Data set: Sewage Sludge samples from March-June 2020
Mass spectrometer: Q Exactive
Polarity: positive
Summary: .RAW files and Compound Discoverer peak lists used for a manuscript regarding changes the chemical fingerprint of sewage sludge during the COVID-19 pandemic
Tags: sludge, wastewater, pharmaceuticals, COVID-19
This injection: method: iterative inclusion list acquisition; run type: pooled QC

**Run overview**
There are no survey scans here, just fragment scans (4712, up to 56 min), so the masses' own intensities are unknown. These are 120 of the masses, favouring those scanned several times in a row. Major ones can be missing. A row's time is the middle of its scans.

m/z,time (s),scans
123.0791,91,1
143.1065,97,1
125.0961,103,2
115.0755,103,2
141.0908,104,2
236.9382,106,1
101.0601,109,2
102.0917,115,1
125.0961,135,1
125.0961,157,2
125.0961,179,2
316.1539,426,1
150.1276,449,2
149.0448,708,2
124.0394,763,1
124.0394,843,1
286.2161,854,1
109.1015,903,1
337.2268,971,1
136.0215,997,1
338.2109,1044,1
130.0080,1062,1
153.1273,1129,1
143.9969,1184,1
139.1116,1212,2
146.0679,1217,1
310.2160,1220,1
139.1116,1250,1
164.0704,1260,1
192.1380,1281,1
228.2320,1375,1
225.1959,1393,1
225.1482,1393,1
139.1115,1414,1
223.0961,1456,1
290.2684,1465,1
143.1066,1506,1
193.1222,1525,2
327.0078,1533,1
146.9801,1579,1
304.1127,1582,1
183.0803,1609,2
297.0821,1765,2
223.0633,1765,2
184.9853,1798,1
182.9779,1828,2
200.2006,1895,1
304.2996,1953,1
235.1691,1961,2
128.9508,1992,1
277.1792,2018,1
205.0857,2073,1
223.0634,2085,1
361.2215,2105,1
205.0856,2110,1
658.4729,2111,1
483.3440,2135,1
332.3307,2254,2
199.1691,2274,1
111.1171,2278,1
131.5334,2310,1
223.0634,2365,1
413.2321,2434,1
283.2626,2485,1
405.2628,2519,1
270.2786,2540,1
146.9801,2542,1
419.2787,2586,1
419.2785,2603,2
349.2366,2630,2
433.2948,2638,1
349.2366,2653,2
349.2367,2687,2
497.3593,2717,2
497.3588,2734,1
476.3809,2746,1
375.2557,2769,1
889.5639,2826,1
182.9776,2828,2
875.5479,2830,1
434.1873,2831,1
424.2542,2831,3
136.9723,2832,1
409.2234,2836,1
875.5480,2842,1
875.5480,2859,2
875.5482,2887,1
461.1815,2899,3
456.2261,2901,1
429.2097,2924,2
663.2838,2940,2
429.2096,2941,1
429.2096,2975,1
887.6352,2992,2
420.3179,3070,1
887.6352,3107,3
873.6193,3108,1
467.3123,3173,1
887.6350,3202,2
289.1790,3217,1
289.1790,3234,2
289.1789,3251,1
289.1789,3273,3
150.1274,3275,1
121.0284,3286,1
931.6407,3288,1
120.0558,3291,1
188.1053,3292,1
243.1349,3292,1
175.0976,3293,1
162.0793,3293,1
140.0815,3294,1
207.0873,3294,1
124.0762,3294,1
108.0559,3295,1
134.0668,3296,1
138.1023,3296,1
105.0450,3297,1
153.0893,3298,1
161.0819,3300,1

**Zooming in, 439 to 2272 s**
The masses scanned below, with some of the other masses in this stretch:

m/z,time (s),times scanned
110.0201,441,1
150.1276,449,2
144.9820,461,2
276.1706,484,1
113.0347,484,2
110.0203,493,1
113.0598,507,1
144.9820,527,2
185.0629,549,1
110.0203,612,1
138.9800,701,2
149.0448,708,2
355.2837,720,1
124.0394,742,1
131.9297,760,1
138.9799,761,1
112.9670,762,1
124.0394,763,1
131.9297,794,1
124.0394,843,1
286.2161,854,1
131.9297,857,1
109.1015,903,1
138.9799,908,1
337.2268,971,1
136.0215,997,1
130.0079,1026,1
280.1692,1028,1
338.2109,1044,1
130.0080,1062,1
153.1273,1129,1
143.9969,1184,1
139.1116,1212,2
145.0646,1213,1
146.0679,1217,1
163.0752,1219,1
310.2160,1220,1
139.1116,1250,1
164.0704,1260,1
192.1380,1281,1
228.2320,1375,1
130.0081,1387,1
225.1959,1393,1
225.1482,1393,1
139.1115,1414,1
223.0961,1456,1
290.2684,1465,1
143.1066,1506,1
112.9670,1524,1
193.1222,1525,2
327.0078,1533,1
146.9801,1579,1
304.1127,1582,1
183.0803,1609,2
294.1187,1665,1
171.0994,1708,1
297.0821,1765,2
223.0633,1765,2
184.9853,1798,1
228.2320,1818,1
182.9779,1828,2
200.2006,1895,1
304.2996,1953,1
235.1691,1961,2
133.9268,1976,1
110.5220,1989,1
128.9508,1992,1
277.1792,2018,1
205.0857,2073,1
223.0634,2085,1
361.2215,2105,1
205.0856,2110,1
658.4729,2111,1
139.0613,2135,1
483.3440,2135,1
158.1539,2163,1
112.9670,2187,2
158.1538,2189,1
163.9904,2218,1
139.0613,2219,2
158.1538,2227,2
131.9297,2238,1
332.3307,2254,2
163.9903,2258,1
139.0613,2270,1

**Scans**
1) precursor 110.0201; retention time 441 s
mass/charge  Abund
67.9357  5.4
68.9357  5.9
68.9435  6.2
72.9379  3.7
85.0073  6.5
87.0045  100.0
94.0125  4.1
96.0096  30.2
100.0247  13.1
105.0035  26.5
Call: Reads as inorganic or metal-containing ion.

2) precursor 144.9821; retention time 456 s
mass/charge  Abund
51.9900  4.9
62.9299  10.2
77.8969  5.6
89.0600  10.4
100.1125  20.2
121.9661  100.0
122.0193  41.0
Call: Reads as inorganic or metal-containing ion. This scan alone may not settle the call.

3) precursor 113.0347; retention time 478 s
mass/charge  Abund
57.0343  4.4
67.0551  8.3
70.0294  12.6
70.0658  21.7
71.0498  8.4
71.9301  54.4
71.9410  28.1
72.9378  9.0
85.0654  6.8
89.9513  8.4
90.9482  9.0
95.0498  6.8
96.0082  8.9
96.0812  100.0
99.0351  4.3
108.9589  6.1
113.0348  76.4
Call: Tentative composition C4H5N2O2+. Some main peaks are unassigned, so the spectrum may be mixed.

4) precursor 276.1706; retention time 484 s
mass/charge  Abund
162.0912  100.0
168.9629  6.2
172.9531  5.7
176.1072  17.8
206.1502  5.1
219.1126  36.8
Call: [M+H]+ of C15H21N3O2, probably Physostigmine, CNC(=O)Oc1ccc2c(c1)C1(C)CCN(C)C1N2C. Class: Indoles and derivatives.
Annotated peaks:
m/z 219.1126 C12H15N2O2+ loss of C3H7N
m/z 176.1072 C11H14NO+
m/z 162.0912 C10H12NO+
Structure candidates for C15H21N3O2 [M+H]+, most likely first:
Physostigmine, CNC(=O)Oc1ccc2c(c1)C1(C)CCN(C)C1N2C 0.83
something else 0.17

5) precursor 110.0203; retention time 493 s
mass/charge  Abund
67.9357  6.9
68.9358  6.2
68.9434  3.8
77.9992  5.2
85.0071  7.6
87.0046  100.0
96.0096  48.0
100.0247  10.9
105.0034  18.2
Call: Reads as inorganic or metal-containing ion.

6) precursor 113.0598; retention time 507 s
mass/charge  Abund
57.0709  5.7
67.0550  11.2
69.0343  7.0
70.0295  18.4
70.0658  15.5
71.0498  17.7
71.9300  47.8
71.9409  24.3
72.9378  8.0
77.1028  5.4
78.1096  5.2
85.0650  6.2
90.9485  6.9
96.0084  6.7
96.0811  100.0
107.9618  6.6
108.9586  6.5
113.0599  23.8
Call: Precursor loses C2H2O to 71.0498, CH2O2 to 67.0550.

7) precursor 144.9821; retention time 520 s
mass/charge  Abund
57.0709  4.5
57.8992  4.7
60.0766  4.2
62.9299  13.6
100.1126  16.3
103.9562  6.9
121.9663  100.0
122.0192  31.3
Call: Reads as inorganic or metal-containing ion.

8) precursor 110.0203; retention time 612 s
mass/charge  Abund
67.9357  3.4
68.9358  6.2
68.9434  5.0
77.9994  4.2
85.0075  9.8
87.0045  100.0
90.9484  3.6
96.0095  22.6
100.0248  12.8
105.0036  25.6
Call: Reads as inorganic or metal-containing ion.

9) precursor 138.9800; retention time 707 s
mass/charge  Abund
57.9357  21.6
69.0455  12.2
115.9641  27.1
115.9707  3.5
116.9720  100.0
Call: Reads as inorganic or metal-containing ion.

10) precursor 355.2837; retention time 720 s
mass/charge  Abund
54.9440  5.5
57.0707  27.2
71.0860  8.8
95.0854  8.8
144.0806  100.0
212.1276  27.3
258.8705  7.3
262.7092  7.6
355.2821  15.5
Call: Tentative composition C21H39O4+. The call may need more than this one scan.

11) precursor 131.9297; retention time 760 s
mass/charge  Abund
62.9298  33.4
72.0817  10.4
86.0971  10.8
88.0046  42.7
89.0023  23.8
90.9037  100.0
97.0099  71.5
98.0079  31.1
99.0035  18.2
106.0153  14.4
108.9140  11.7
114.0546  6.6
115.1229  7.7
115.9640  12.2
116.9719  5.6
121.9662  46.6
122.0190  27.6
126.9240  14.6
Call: Reads as iron adduct ion (FeC2H3NCl+).

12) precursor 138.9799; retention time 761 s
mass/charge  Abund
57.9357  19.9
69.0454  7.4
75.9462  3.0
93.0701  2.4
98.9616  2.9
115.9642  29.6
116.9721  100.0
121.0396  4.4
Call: Reads as inorganic or metal-containing ion.

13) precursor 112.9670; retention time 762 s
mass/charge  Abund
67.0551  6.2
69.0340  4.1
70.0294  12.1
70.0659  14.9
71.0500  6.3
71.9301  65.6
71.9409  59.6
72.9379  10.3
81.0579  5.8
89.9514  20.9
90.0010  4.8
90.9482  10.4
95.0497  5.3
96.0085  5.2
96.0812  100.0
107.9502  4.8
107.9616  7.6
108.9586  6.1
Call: Reads as inorganic or metal-containing ion. This scan alone may not settle the call.

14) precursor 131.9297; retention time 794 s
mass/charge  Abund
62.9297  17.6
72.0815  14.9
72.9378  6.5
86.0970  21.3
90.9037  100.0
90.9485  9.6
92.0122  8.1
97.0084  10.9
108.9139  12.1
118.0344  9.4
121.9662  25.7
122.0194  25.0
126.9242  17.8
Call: Reads as iron adduct ion (FeC2H3NCl+).

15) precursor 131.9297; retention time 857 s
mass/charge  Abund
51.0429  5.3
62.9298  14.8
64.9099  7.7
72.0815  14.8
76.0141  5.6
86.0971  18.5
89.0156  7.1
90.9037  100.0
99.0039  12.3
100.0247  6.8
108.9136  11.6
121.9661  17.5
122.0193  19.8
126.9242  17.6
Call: Reads as inorganic or metal-containing ion.

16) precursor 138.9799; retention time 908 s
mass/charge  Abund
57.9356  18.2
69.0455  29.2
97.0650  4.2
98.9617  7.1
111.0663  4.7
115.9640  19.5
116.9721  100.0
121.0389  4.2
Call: Reads as inorganic or metal-containing ion.

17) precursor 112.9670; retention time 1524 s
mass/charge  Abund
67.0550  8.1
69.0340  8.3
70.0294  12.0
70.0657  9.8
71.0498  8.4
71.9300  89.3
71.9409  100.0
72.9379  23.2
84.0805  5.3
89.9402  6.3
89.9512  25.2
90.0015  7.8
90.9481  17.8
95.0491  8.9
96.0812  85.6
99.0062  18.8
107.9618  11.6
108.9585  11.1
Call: Reads as inorganic or metal-containing ion. This scan alone may not settle the call.

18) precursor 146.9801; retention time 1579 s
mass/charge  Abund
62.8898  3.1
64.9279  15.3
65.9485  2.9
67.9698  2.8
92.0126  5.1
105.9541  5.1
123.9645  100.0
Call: Reads as magnesium adduct ion (MgC2H4N2O2Cl+).

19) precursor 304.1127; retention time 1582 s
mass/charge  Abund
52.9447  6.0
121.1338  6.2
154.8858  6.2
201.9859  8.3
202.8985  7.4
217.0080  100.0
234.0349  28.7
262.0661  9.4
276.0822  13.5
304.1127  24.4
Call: Likely Fenamiphos, CCOP(=O)(NC(C)C)Oc1ccc(SC)c(C)c1 or a close isomer (C13H22NO3PS, [M+H]+). Class: Thiophenols.
Annotated peaks:
m/z 304.1127 precursor
m/z 276.0822 C11H19NO3PS+ loss of C2H4
m/z 262.0661 C10H17NO3PS+ loss of C3H6
m/z 234.0349 C8H13NO3PS+ loss of C5H10
m/z 217.0080 C8H10O3PS+ loss of C5H13N
Structure candidates for C13H22NO3PS [M+H]+, most likely first:
Fenamiphos, CCOP(=O)(NC(C)C)Oc1ccc(SC)c(C)c1 0.34
CCOP(=S)(NC(C)C)Oc1ccc(C)cc1OC (in silico) 0.06
something else 0.60

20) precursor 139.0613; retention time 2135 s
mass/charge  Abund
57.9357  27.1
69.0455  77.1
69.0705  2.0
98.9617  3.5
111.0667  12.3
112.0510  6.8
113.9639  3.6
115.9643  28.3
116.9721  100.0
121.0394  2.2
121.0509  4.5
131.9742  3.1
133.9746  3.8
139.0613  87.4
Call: Precursor loses CO to 111.0667.

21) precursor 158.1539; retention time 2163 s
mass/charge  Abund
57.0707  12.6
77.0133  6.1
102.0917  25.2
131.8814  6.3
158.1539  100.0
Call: C9H20NO+; most likely C9H19NO as [M+H]+. No structure assigned.
Annotated peaks:
m/z 158.1539 precursor
m/z 102.0917 C5H12NO+ loss of C4H8
m/z 57.0707 C4H9+
Structure candidates for C9H19NO [M+H]+, most likely first:
N,N-dibutylformamide, CCCCN(C=O)CCCC 0.28
N-tert-butyl-2,2-dimethylpropanamide, CC(C)(C)NC(=O)C(C)(C)C 0.04
something else 0.68

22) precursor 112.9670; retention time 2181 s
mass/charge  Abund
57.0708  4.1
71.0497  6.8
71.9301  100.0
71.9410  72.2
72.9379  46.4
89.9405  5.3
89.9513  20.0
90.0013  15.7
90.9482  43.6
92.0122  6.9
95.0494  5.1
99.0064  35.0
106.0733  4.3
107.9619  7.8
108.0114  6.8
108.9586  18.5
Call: Reads as inorganic or metal-containing ion.

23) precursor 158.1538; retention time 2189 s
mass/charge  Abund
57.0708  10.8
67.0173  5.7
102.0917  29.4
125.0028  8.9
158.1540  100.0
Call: C9H20NO+; most likely C9H19NO as [M+H]+. No structure assigned.
Annotated peaks:
m/z 158.1540 precursor
m/z 102.0917 C5H12NO+ loss of C4H8
m/z 57.0708 C4H9+
Structure candidates for C9H19NO [M+H]+, most likely first:
N,N-dibutylformamide, CCCCN(C=O)CCCC 0.33
N-tert-butyl-2,2-dimethylpropanamide, CC(C)(C)NC(=O)C(C)(C)C 0.03
something else 0.64

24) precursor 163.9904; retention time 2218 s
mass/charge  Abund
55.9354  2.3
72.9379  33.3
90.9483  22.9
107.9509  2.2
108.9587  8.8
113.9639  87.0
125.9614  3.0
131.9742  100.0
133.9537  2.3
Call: Reads as inorganic or metal-containing ion.

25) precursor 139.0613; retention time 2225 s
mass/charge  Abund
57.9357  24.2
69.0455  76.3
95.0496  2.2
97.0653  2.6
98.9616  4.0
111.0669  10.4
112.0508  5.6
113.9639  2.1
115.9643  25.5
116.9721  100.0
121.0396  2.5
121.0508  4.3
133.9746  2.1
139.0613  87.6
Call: Precursor loses CO to 111.0669.

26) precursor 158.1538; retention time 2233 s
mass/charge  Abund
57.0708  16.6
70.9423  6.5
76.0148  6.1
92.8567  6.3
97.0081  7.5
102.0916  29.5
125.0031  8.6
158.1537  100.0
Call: C9H20NO+; most likely C9H19NO as [M+H]+. No structure assigned. This scan alone may not settle the call.
Annotated peaks:
m/z 158.1537 precursor
m/z 102.0916 C5H12NO+ loss of C4H8
m/z 57.0708 C4H9+
Structure candidates for C9H19NO [M+H]+, most likely first:
N,N-dibutylformamide, CCCCN(C=O)CCCC 0.31
N-tert-butyl-2,2-dimethylpropanamide, CC(C)(C)NC(=O)C(C)(C)C 0.07
N-butyl-N-(2-methylpropyl)formamide, CCCCN(C=O)CC(C)C 0.03
something else 0.59

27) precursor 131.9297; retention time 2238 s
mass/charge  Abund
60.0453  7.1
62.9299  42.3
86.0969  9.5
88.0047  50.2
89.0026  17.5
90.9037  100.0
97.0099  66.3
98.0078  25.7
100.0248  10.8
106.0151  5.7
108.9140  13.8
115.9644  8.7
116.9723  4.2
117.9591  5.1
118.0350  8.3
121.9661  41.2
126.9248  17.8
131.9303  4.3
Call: Reads as iron adduct ion (FeC2H3NCl+).

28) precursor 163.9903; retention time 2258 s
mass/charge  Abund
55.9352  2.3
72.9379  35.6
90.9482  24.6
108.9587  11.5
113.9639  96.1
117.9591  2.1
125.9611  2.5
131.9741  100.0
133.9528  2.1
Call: Reads as inorganic or metal-containing ion.

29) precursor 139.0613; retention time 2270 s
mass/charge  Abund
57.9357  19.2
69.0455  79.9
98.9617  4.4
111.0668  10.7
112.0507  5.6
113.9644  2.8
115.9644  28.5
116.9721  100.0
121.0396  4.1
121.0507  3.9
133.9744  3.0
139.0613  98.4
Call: Precursor loses CO to 111.0668.

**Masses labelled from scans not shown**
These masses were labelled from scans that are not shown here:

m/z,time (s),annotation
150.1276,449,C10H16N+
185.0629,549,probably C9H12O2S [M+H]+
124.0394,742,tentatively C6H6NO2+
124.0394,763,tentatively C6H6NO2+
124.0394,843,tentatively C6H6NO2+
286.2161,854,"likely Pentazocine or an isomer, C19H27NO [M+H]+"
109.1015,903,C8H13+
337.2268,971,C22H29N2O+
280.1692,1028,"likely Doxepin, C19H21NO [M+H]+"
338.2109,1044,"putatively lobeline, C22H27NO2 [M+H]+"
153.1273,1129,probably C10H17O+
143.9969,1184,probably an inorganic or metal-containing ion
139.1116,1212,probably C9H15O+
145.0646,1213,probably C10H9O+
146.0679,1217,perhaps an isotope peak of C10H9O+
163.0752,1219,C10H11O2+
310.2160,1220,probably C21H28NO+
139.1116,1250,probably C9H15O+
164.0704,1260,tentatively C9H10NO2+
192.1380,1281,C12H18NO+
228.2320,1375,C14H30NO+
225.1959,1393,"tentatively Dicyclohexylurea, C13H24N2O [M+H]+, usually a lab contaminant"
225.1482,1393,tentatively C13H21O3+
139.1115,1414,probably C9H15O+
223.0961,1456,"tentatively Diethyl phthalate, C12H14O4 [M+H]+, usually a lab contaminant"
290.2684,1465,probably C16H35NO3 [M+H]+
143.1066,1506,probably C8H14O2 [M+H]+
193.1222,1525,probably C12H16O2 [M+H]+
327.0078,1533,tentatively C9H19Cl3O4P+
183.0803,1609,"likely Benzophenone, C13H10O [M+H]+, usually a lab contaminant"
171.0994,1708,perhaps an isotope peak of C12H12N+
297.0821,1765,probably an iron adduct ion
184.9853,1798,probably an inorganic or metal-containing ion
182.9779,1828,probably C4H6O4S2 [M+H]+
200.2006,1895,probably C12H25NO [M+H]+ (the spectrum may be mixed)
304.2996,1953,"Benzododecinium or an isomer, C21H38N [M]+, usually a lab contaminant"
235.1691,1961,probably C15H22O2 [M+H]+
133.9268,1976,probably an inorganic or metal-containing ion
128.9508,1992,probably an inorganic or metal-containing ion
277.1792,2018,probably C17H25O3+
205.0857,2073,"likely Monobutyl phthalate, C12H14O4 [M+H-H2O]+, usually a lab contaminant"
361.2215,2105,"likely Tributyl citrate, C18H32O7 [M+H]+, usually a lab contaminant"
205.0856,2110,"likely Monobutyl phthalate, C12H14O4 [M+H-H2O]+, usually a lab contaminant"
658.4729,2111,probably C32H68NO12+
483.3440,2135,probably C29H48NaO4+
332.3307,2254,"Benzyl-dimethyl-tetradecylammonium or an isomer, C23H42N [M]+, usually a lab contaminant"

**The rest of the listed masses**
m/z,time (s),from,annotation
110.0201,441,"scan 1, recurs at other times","probably an inorganic or metal-containing ion (perhaps background, or a peak's tail)"
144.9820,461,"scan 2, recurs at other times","probably an inorganic or metal-containing ion (perhaps background, or a peak's tail)"
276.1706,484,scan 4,"likely Physostigmine, C15H21N3O2 [M+H]+"
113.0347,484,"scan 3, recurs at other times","tentatively C4H5N2O2+ (the spectrum may be mixed) (perhaps background, or a peak's tail)"
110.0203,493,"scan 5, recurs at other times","probably an inorganic or metal-containing ion (perhaps background, or a peak's tail)"
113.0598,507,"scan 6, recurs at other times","unassigned (perhaps background, or a peak's tail)"
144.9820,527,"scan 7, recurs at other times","probably an inorganic or metal-containing ion (perhaps background, or a peak's tail)"
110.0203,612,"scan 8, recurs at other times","probably an inorganic or metal-containing ion (perhaps background, or a peak's tail)"
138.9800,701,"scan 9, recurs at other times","probably an inorganic or metal-containing ion (perhaps background, or a peak's tail)"
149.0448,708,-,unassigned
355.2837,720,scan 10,tentatively C21H39O4+
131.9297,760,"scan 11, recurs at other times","probably an iron adduct ion (perhaps background, or a peak's tail)"
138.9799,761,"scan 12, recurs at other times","probably an inorganic or metal-containing ion (perhaps background, or a peak's tail)"
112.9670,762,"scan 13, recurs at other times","probably an inorganic or metal-containing ion (perhaps background, or a peak's tail)"
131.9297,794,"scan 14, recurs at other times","probably an iron adduct ion (perhaps background, or a peak's tail)"
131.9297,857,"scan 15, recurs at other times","probably an inorganic or metal-containing ion (perhaps background, or a peak's tail)"
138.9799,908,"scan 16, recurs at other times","probably an inorganic or metal-containing ion (perhaps background, or a peak's tail)"
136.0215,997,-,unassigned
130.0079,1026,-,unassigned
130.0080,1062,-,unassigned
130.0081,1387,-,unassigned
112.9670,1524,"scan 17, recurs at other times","probably an inorganic or metal-containing ion (perhaps background, or a peak's tail)"
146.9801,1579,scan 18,probably a magnesium adduct ion
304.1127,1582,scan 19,"likely Fenamiphos or an isomer, C13H22NO3PS [M+H]+"
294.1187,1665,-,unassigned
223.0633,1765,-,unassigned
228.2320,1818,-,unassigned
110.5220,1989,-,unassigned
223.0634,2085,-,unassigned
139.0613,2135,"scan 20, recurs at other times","unassigned (perhaps background, or a peak's tail)"
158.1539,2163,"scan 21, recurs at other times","probably C9H19NO [M+H]+ (perhaps background, or a peak's tail)"
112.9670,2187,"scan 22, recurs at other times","probably an inorganic or metal-containing ion (perhaps background, or a peak's tail)"
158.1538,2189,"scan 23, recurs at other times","probably C9H19NO [M+H]+ (perhaps background, or a peak's tail)"
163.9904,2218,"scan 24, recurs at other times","probably an inorganic or metal-containing ion (perhaps background, or a peak's tail)"
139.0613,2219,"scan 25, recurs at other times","unassigned (perhaps background, or a peak's tail)"
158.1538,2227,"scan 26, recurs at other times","probably C9H19NO [M+H]+ (perhaps background, or a peak's tail)"
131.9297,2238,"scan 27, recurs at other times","probably an iron adduct ion (perhaps background, or a peak's tail)"
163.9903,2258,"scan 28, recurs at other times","probably an inorganic or metal-containing ion (perhaps background, or a peak's tail)"
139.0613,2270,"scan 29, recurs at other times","unassigned (perhaps background, or a peak's tail)"